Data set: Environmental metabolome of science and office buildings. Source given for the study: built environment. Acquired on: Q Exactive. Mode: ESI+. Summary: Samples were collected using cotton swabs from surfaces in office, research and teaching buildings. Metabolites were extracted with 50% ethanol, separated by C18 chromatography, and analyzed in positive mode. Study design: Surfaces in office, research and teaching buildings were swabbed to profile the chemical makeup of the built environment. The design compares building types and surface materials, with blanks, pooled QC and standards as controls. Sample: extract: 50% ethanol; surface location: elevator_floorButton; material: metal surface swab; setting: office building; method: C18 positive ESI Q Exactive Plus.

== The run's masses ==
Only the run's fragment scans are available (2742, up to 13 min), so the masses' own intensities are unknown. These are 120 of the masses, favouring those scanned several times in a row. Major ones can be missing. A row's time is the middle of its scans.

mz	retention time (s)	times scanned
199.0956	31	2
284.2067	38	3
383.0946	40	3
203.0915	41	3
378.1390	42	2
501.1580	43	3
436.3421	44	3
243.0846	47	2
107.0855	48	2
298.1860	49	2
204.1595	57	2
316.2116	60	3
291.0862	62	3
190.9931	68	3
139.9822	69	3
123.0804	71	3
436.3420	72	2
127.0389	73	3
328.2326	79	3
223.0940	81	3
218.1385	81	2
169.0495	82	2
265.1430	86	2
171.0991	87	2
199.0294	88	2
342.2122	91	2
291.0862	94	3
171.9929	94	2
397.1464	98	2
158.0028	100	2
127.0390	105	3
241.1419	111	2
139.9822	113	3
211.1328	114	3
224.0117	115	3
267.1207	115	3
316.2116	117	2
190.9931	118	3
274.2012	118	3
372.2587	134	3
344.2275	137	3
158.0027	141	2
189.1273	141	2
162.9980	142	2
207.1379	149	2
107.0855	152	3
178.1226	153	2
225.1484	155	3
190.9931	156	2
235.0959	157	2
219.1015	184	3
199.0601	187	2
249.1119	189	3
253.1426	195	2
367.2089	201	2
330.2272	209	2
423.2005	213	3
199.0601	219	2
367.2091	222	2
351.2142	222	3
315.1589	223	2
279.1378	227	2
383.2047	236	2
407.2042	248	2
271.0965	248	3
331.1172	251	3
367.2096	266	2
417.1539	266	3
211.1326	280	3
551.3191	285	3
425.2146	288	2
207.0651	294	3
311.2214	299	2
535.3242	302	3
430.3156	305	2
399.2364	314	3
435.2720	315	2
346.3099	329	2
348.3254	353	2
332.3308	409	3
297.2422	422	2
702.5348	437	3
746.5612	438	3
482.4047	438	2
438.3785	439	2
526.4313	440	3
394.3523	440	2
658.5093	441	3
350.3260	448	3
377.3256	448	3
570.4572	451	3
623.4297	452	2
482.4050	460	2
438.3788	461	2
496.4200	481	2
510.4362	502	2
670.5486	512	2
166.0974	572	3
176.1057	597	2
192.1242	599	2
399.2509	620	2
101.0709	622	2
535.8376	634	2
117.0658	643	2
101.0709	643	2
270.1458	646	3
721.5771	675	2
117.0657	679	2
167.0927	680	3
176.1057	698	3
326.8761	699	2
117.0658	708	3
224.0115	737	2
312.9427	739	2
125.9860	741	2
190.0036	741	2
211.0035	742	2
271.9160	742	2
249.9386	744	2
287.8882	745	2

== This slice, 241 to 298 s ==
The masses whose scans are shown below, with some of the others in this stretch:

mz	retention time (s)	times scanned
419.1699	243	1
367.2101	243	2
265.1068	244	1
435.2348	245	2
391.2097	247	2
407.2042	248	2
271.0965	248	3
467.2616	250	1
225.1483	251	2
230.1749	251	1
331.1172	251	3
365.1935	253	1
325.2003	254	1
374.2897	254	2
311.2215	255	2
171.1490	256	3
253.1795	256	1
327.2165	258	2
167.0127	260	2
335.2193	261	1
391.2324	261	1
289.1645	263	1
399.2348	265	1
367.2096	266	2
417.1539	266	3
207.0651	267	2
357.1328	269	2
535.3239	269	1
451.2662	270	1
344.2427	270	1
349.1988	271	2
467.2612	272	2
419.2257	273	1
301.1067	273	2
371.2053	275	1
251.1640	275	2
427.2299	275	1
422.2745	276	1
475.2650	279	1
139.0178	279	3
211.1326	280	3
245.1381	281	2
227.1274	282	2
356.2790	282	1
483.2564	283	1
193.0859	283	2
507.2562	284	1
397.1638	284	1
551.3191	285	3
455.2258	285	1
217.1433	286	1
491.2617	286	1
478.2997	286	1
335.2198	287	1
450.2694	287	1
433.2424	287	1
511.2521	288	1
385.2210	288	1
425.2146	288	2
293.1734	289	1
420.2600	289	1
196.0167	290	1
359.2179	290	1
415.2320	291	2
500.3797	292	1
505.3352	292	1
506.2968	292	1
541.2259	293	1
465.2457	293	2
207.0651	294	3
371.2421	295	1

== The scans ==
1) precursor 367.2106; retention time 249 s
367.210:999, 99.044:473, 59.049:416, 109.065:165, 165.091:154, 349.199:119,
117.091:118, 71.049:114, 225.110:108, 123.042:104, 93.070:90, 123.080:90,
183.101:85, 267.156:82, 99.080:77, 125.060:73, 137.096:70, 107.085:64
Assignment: C20H31O6+; most likely C20H30O6 as [M+H]+. No structure assigned. This scan alone may not settle the call. (p = 0.71).
Peaks:
59.049: C3H7O+
71.049: C4H7O+
93.070: C7H9+
99.044: C5H7O2+
99.080: C6H11O+
107.085: C8H11+
109.065: C7H9O+
117.091: C6H13O2+
123.080: C8H11O+
125.060: C7H9O2+
137.096: C9H13O+
165.091: C10H13O2+
183.101: C10H15O3+
367.210: precursor

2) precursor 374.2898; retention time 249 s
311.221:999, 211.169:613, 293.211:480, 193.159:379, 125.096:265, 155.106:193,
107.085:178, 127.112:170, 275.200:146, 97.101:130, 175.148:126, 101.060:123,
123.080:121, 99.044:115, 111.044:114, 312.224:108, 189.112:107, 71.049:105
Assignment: The ion is C20H40NO5+. This scan alone may not settle the call. (p = 0.91).
Peaks:
71.049: C4H7O+
97.101: C7H13+
99.044: C5H7O2+
101.060: C5H9O2+
107.085: C8H11+
111.044: C6H7O2+
123.080: C8H11O+
125.096: C8H13O+
127.112: C8H15O+
155.106: C9H15O2+
175.148: C13H19+
189.112: C9H17O4+
193.159: C13H21O+
211.169: C13H23O2+
275.200: C18H27O2+
293.211: C18H29O3+
311.221: C18H31O4+

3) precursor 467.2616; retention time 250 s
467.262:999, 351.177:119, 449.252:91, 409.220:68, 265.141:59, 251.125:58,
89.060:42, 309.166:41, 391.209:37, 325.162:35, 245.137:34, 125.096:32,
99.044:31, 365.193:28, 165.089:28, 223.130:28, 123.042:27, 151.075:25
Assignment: Ion formula probably C23H40NaO8+. (p = 0.59).
Peaks:
89.060: C4H9O2+
99.044: C5H7O2+
123.042: C5H8NaO2+
125.096: C8H13O+
151.075: C9H11O2+
165.089: C8H14NaO2+
223.130: C11H20NaO3+
245.137: C12H21O5+
251.125: C12H20NaO4+
265.141: C13H22NaO4+
325.162: C15H26NaO6+
351.177: C17H28NaO6+
365.193: C18H30NaO6+
391.209: C20H32NaO6+ (C3H8O2 lost)
409.220: C20H34NaO7+ (C3H6O lost)
467.262: precursor

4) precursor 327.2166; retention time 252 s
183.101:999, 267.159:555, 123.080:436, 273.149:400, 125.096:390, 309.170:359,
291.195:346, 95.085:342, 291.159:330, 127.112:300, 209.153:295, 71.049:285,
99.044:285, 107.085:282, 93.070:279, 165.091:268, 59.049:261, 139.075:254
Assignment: Mass differences fit 2 H2O to 291.195. Fragments with one fitting formula: 165.091 C10H13O2+, 139.075 C8H11O2+, 127.112 C8H15O+, 125.096 C8H13O+, 123.080 C8H11O+, 107.085 C8H11+, 99.044 C5H7O2+, 95.085 C7H11+, 93.070 C7H9+, 71.049 C4H7O+, 59.049 C3H7O+. No formula scored well. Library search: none.

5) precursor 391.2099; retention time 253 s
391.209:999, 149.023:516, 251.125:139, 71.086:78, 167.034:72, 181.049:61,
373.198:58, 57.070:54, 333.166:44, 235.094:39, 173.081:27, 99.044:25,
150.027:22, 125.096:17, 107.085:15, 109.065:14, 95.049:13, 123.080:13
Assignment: C20H32NaO6+; most likely C20H32O6 as [M+Na]+. No structure assigned. (p = 0.73).
Peaks:
57.070: C4H9+
71.086: C5H11+
99.044: C5H7O2+
149.023: C8H5O3+
167.034: C8H7O4+
173.081: C8H13O4+
181.049: C9H9O4+
235.094: C11H16NaO4+
251.125: C12H20NaO4+
333.166: C17H26NaO5+ (C3H6O lost)
373.198: C20H30NaO5+ (H2O lost)
391.209: precursor

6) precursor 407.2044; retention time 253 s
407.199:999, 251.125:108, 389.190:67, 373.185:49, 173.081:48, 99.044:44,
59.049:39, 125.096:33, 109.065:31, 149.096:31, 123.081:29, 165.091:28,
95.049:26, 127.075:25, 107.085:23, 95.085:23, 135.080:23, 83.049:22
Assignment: Fragments with one fitting formula: 173.081 C8H13O4+, 149.096 C10H13O+, 135.080 C9H11O+, 127.075 C7H11O2+, 125.096 C8H13O+, 123.081 C8H11O+, 109.065 C7H9O+, 107.085 C8H11+, 99.044 C5H7O2+, 95.085 C7H11+, 95.049 C6H7O+, 83.049 C5H7O+, 59.049 C3H7O+. No formula scored well. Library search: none.

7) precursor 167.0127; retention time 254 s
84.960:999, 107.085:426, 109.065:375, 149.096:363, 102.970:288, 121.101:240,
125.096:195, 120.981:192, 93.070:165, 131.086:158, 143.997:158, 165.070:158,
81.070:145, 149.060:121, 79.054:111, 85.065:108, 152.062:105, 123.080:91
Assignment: Probably not a sample metabolite as such: calcium adduct ion, CaC5H7N2O2+. (p = 0.54)

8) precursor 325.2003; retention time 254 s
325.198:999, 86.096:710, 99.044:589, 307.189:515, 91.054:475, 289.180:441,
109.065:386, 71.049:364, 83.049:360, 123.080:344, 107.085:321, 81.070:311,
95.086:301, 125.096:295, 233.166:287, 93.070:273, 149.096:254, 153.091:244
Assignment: Mass differences fit H2O to 307.189, 2 H2O to 289.180. Fragments with one fitting formula: 153.091 C9H13O2+, 149.096 C10H13O+, 125.096 C8H13O+, 123.080 C8H11O+, 109.065 C7H9O+, 107.085 C8H11+, 99.044 C5H7O2+, 95.086 C7H11+, 93.070 C7H9+, 91.054 C7H7+, 86.096 C5H12N+, 83.049 C5H7O+, 81.070 C6H9+, 71.049 C4H7O+. Often a marker: 91.054 (benzyl or tropylium), 86.096 (leucine or isoleucine immonium); isomers are possible. No formula scored well. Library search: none.

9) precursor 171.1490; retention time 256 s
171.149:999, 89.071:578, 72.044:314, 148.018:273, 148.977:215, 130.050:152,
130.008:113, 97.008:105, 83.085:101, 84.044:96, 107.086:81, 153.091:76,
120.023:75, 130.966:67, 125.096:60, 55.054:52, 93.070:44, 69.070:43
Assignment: [M+H]+ of C9H18N2O; a weak lead is 3-Cyclohexyl-1,1-dimethylurea, CN(C)C(=O)NC1CCCCC1 or something close to it. (p = 0.56).
Peaks:
55.054: C4H7+
69.070: C5H9+
72.044: C3H6NO+ (C6H13N lost)
83.085: C6H11+ (C3H8N2O lost)
84.044: C4H6NO+ (C5H13N lost)
89.071: C3H9N2O+ (C6H10 lost)
93.070: C7H9+
107.086: C8H11+
125.096: C8H13O+ (CH6N2 lost)
171.149: precursor
Ranked candidates for C9H18N2O [M+H]+:
3-Cyclohexyl-1,1-dimethylurea, CN(C)C(=O)NC1CCCCC1 (0.47)
something else (0.53)

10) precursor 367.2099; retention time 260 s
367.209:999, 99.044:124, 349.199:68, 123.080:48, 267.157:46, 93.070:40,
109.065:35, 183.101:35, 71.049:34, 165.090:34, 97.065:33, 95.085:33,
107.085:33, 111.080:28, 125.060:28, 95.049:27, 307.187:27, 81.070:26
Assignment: Ion formula probably C18H32NaO6+. (p = 0.77).
Peaks:
71.049: C4H7O+
81.070: C6H9+
93.070: C7H9+
95.049: C6H7O+
95.085: C7H11+
97.065: C6H9O+
99.044: C5H7O2+
107.085: C8H11+
109.065: C7H9O+
111.080: C7H11O+
123.080: C8H11O+
125.060: C7H9O2+
165.090: C10H13O2+
183.101: C10H15O3+
267.157: C13H24NaO4+
307.187: C16H28NaO4+ (C2H4O2 lost)
349.199: C18H30NaO5+ (H2O lost)
367.209: precursor

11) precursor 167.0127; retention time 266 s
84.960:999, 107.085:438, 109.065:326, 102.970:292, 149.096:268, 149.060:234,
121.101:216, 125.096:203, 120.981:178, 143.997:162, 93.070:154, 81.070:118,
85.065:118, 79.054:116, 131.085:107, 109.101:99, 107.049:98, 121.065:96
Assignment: Likely inorganic or metal-containing ion. This scan alone may not settle the call. (p = 0.78)

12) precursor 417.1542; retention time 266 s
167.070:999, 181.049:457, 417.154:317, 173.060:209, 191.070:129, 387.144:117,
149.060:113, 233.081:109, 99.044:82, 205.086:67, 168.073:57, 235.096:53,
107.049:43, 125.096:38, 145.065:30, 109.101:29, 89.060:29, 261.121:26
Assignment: [M+H-H2O]+ of C22H26O9; best candidate, uncertain: Ciwujiatone, COc1cc(C(=O)C2COC(c3cc(OC)c(O)c(OC)c3)C2CO)cc(OC)c1O. (p = 0.57). Likely class: Furanoid lignans.
Peaks:
99.044: C5H7O2+
107.049: C7H7O+
149.060: C9H9O2+
167.070: C9H11O3+
173.060: C11H9O2+
181.049: C9H9O4+
191.070: C11H11O3+
205.086: C12H13O3+
233.081: C13H13O4+
235.096: C13H15O4+
387.144: C21H23O7+ (CH2O lost)
417.154: precursor
Ranked candidates for C22H26O9 [M+H-H2O]+:
Ciwujiatone, COc1cc(C(=O)C2COC(c3cc(OC)c(O)c(OC)c3)C2CO)cc(OC)c1O (0.57)
COc1cc(C2OCC3C2COC3(O)c2cc(OC)c(O)c(OC)c2)cc(OC)c1O (in silico) (0.03)
something else (0.40)

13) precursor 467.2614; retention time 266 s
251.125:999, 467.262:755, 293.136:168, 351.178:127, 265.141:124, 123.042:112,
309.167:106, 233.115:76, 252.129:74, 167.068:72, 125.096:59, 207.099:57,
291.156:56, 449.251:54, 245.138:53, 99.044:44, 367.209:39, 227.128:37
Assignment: C23H40NaO8+; most likely C23H40O8 as [M+Na]+. No structure assigned. This scan alone may not settle the call. (p = 0.76).
Peaks:
99.044: C5H7O2+
123.042: C5H8NaO2+
125.096: C8H13O+
167.068: C7H12NaO3+
207.099: C10H16NaO3+
233.115: C12H18NaO3+
245.138: C12H21O5+
251.125: C12H20NaO4+
265.141: C13H22NaO4+
291.156: C15H24NaO4+
293.136: C14H22NaO5+
309.167: C15H26NaO5+
351.178: C17H28NaO6+
449.251: C23H38NaO7+ (H2O lost)
467.262: precursor

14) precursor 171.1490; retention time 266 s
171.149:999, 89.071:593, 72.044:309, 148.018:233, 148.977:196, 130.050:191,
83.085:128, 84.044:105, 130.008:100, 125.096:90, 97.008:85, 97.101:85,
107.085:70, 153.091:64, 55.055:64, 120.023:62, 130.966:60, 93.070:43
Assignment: [M+H]+ of C9H18N2O; a weak lead is 3-Cyclohexyl-1,1-dimethylurea, CN(C)C(=O)NC1CCCCC1 or something close to it. (p = 0.56).
Peaks:
55.055: C4H7+
72.044: C3H6NO+ (C6H13N lost)
83.085: C6H11+ (C3H8N2O lost)
84.044: C4H6NO+ (C5H13N lost)
89.071: C3H9N2O+ (C6H10 lost)
93.070: C7H9+
97.101: C7H13+ (C2H6N2O lost)
107.085: C8H11+
125.096: C8H13O+ (CH6N2 lost)
171.149: precursor
Ranked candidates for C9H18N2O [M+H]+:
3-Cyclohexyl-1,1-dimethylurea, CN(C)C(=O)NC1CCCCC1 (0.47)
something else (0.53)

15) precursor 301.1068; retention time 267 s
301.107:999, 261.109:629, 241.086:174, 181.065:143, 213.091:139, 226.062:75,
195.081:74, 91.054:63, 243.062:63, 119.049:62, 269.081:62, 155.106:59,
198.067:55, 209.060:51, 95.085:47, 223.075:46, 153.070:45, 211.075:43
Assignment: The ion is C17H17O5+.

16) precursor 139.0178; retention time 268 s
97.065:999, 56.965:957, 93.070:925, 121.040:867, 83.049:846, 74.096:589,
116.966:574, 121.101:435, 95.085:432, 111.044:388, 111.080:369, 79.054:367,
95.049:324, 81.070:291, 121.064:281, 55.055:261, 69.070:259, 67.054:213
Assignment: Fragments with one fitting formula: 55.055 C4H7+. No formula scored well. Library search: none.

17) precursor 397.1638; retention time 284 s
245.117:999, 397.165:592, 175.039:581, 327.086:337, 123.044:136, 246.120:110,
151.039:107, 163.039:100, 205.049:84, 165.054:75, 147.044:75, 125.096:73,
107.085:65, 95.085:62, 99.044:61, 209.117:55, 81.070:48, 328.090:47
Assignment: Ion formula probably C23H25O6+. (p = 0.68).
Peaks:
81.070: C6H9+
95.085: C7H11+
99.044: C5H7O2+
107.085: C8H11+
123.044: C7H7O2+
125.096: C8H13O+
147.044: C9H7O2+
151.039: C8H7O3+
163.039: C9H7O3+
165.054: C9H9O3+
175.039: C10H7O3+
205.049: C11H9O4+
209.117: C12H17O3+
245.117: C15H17O3+
327.086: C18H15O6+ (C5H10 lost)
397.165: precursor

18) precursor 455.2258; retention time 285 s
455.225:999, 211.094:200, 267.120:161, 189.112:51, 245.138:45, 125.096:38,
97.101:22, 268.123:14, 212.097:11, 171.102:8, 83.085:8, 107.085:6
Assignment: Ion formula probably C21H36NaO9+.
Peaks:
97.101: C7H13+
125.096: C8H13O+
171.102: C9H15O3+
189.112: C9H17O4+
211.094: C9H16NaO4+
245.138: C12H21O5+
267.120: C12H20NaO5+
455.225: precursor

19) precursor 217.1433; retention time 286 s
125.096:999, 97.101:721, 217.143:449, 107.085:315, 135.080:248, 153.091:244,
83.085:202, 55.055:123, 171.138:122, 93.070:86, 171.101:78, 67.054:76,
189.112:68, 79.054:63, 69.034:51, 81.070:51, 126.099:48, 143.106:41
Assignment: [M+H]+ of C11H20O4; best candidate, uncertain: azelaic acid monoethyl ester, CCOC(=O)CCCCCCCC(=O)O. (p = 0.55).
Peaks:
55.055: C4H7+
67.054: C5H7+
69.034: C4H5O+
79.054: C6H7+
81.070: C6H9+
83.085: C6H11+
93.070: C7H9+
97.101: C7H13+
107.085: C8H11+
125.096: C8H13O+ (C3H8O3 lost)
135.080: C9H11O+
143.106: C8H15O2+ (C3H6O2 lost)
153.091: C9H13O2+
171.101: C9H15O3+ (C2H6O lost)
171.138: C10H19O2+ (CH2O2 lost)
189.112: C9H17O4+ (C2H4 lost)
217.143: precursor
Ranked candidates for C11H20O4 [M+H]+:
azelaic acid monoethyl ester, CCOC(=O)CCCCCCCC(=O)O (0.55)
Undecanedioic acid, O=C(O)CCCCCCCCCC(=O)O (0.03)
something else (0.42)

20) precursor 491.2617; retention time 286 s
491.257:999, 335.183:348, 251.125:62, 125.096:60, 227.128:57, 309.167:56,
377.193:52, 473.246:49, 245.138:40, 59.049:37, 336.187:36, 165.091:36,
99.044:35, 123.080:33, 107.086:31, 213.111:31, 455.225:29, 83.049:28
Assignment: Fragments with one fitting formula: 165.091 C10H13O2+, 125.096 C8H13O+, 123.080 C8H11O+, 107.086 C8H11+, 99.044 C5H7O2+, 83.049 C5H7O+, 59.049 C3H7O+. No formula scored well. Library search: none.

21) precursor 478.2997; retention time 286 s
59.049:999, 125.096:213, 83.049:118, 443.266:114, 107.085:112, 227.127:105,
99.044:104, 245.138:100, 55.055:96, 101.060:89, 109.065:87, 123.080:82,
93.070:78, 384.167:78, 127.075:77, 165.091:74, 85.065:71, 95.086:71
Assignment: C23H44NO9+; most likely C23H40O9 as [M+NH4]+. No structure assigned. (p = 0.87).
Peaks:
55.055: C4H7+
59.049: C3H7O+
83.049: C5H7O+
85.065: C5H9O+
93.070: C7H9+
95.086: C7H11+
99.044: C5H7O2+
101.060: C5H9O2+
107.085: C8H11+
109.065: C7H9O+
123.080: C8H11O+
125.096: C8H13O+
127.075: C7H11O2+
165.091: C10H13O2+
227.127: C12H19O4+
245.138: C12H21O5+

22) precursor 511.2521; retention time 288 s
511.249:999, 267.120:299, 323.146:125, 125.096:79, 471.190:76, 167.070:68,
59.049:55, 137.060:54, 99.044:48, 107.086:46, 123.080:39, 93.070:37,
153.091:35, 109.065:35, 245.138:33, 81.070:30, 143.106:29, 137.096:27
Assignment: Ion formula probably C24H40NaO10+. (p = 0.88).
Peaks:
59.049: C3H7O+
81.070: C6H9+
93.070: C7H9+
99.044: C5H7O2+
107.086: C8H11+
109.065: C7H9O+
123.080: C8H11O+
125.096: C8H13O+
137.060: C8H9O2+
137.096: C9H13O+
143.106: C8H15O2+
153.091: C9H13O2+
167.070: C9H11O3+
245.138: C12H21O5+
267.120: C12H20NaO5+
323.146: C15H24NaO6+
511.249: precursor

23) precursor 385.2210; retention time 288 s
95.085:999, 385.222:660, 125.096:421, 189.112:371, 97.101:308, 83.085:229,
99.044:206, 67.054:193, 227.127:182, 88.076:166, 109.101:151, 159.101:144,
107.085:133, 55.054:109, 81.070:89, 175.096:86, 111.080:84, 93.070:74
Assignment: Ion formula probably C20H33O7+. Another ion of the same compound would help confirm this. (p = 0.73).
Peaks:
55.054: C4H7+
67.054: C5H7+
81.070: C6H9+
83.085: C6H11+
93.070: C7H9+
95.085: C7H11+
97.101: C7H13+
99.044: C5H7O2+
107.085: C8H11+
109.101: C8H13+
111.080: C7H11O+
125.096: C8H13O+
159.101: C8H15O3+
175.096: C8H15O4+
189.112: C9H17O4+
227.127: C12H19O4+
385.222: precursor

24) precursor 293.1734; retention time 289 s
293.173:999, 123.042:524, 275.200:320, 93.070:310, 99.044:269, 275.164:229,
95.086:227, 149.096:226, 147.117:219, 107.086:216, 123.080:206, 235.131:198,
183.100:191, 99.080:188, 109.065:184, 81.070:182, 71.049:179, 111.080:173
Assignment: Ion formula probably C17H25O4+. This scan alone may not settle the call. (p = 0.80).
Peaks:
71.049: C4H7O+
81.070: C6H9+
93.070: C7H9+
95.086: C7H11+
99.044: C5H7O2+
99.080: C6H11O+
107.086: C8H11+
109.065: C7H9O+
111.080: C7H11O+
123.080: C8H11O+
147.117: C11H15+
149.096: C10H13O+
275.164: C17H23O3+ (H2O lost)
293.173: precursor

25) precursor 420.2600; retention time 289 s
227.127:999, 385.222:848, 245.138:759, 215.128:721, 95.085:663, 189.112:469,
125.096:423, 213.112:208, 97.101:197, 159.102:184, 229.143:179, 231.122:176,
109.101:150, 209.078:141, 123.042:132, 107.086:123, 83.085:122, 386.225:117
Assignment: Ion formula probably C20H38NO8+.
Peaks:
83.085: C6H11+
95.085: C7H11+
97.101: C7H13+
107.086: C8H11+
109.101: C8H13+
125.096: C8H13O+
159.102: C8H15O3+
189.112: C9H17O4+
213.112: C11H17O4+
215.128: C11H19O4+
227.127: C12H19O4+
229.143: C12H21O4+
231.122: C11H19O5+
245.138: C12H21O5+
385.222: C20H33O7+ (H2O + NH3 lost)

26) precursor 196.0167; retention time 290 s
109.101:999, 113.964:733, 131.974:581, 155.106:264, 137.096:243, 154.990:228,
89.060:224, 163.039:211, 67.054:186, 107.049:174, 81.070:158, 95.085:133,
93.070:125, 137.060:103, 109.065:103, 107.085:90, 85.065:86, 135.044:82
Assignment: Probably not a sample metabolite as such: iron adduct ion, FeC6H10N3O+. This scan alone may not settle the call. (p = 0.72)

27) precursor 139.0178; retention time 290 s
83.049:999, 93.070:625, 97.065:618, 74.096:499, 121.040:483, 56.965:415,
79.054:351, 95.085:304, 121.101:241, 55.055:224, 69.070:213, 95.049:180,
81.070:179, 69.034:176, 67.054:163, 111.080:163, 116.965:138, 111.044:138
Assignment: Fragments with one fitting formula: 55.055 C4H7+. No formula scored well. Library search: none.

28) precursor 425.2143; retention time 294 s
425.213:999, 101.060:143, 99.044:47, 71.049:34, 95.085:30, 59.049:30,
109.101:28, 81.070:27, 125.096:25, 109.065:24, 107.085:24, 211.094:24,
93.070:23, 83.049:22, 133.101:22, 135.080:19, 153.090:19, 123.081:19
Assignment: C20H34NaO8+; most likely C20H34O8 as [M+Na]+. No structure assigned. This scan alone may not settle the call. (p = 0.82).
Peaks:
59.049: C3H7O+
71.049: C4H7O+
81.070: C6H9+
83.049: C5H7O+
93.070: C7H9+
95.085: C7H11+
99.044: C5H7O2+
101.060: C5H9O2+
107.085: C8H11+
109.065: C7H9O+
109.101: C8H13+
123.081: C8H11O+
125.096: C8H13O+
133.101: C10H13+
135.080: C9H11O+
153.090: C9H13O2+
211.094: C9H16NaO4+
425.213: precursor

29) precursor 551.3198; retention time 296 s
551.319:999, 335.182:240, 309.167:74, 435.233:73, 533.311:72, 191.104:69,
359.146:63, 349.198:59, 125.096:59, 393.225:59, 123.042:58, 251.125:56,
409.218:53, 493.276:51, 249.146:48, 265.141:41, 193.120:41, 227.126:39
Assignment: Ion formula probably C28H48NaO9+. (p = 0.57).
Peaks:
123.042: C5H8NaO2+
125.096: C8H13O+
191.104: C10H16NaO2+
193.120: C10H18NaO2+
249.146: C13H22NaO3+
251.125: C12H20NaO4+
265.141: C13H22NaO4+
309.167: C15H26NaO5+
335.182: C17H28NaO5+
349.198: C18H30NaO5+
393.225: C20H34NaO6+
409.218: C20H34NaO7+
493.276: C25H42NaO8+ (C3H6O lost)
551.319: precursor

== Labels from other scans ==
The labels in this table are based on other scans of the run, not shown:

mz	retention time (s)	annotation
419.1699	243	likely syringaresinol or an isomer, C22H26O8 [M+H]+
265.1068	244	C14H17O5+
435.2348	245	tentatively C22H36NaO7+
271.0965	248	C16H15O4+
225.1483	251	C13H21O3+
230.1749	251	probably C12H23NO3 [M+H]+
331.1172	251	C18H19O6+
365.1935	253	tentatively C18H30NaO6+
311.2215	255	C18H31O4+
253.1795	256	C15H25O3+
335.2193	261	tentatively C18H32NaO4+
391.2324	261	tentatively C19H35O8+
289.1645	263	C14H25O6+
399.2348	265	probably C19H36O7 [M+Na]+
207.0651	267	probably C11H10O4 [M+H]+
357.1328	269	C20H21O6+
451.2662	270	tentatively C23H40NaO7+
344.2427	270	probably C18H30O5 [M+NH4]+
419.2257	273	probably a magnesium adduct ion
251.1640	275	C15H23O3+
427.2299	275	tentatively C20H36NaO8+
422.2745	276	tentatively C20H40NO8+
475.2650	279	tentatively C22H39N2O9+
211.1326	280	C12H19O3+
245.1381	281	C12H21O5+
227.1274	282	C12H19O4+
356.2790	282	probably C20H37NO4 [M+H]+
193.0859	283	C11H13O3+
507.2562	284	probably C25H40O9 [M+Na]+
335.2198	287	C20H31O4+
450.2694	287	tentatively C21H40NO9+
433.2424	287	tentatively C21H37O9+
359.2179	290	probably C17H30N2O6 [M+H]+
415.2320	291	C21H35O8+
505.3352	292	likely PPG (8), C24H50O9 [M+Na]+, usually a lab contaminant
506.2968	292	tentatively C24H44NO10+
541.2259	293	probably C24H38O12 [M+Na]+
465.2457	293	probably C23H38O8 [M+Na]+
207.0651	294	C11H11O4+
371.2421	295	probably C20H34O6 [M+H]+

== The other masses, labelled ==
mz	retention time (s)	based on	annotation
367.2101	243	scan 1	probably C20H30O6 [M+H]+
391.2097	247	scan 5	probably C20H32O6 [M+Na]+
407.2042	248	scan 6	unassigned
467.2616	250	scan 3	tentatively C23H40NaO8+
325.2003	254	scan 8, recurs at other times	unassigned (perhaps background, or a peak's tail)
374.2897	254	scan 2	probably C20H40NO5+
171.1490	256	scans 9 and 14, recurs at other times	tentatively 3-Cyclohexyl-1,1-dimethylurea or an isomer, C9H18N2O [M+H]+ (perhaps background, or a peak's tail)
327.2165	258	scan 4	unassigned
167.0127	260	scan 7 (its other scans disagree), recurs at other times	probably a calcium adduct ion (perhaps background, or a peak's tail)
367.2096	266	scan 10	tentatively C18H32NaO6+
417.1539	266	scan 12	tentatively Ciwujiatone, C22H26O9 [M+H-H2O]+
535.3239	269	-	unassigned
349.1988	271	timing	probably [M+Na]+ of the molecule that gives 344.2427 (C18H30O5)
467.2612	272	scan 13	probably C23H40O8 [M+Na]+
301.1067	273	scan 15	probably C17H17O5+
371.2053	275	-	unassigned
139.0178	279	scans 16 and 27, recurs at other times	unassigned (perhaps background, or a peak's tail)
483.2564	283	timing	probably [M+Na]+ of the molecule that gives 478.2997 (C23H40O9)
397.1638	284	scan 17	tentatively C23H25O6+
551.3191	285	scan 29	tentatively C28H48NaO9+
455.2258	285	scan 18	tentatively C21H36NaO9+
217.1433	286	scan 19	tentatively azelaic acid monoethyl ester, C11H20O4 [M+H]+
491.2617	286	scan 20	unassigned
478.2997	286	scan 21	probably C23H40O9 [M+NH4]+
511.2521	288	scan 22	tentatively C24H40NaO10+
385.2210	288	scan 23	tentatively C20H33O7+
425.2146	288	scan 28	probably C20H34O8 [M+Na]+
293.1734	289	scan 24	tentatively C17H25O4+
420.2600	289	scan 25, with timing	probably [M+NH4]+ of the molecule that gives 425.2146 (C20H34O8)
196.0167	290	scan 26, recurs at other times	probably an iron adduct ion (perhaps background, or a peak's tail)
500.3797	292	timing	probably [M+NH4]+ of the molecule that gives 505.3352 (likely PPG (8)), usually a lab contaminant

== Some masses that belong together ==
- At 270 s, 2 masses probably come from one molecule, C18H30O5: 344.2427 [M+NH4]+ and 349.1988 [M+Na]+.
- At 286 s, 2 masses probably come from one molecule, C23H40O9: 478.2997 [M+NH4]+ and 483.2564 [M+Na]+.
- At 288 s, 2 masses probably come from one molecule, C20H34O8: 425.2146 [M+Na]+ and 420.2600 [M+NH4]+.
- At 292 s, 2 masses probably come from one molecule, likely PPG (8) (C24H50O9), usually a lab contaminant: 505.3352 [M+Na]+ and 500.3797 [M+NH4]+.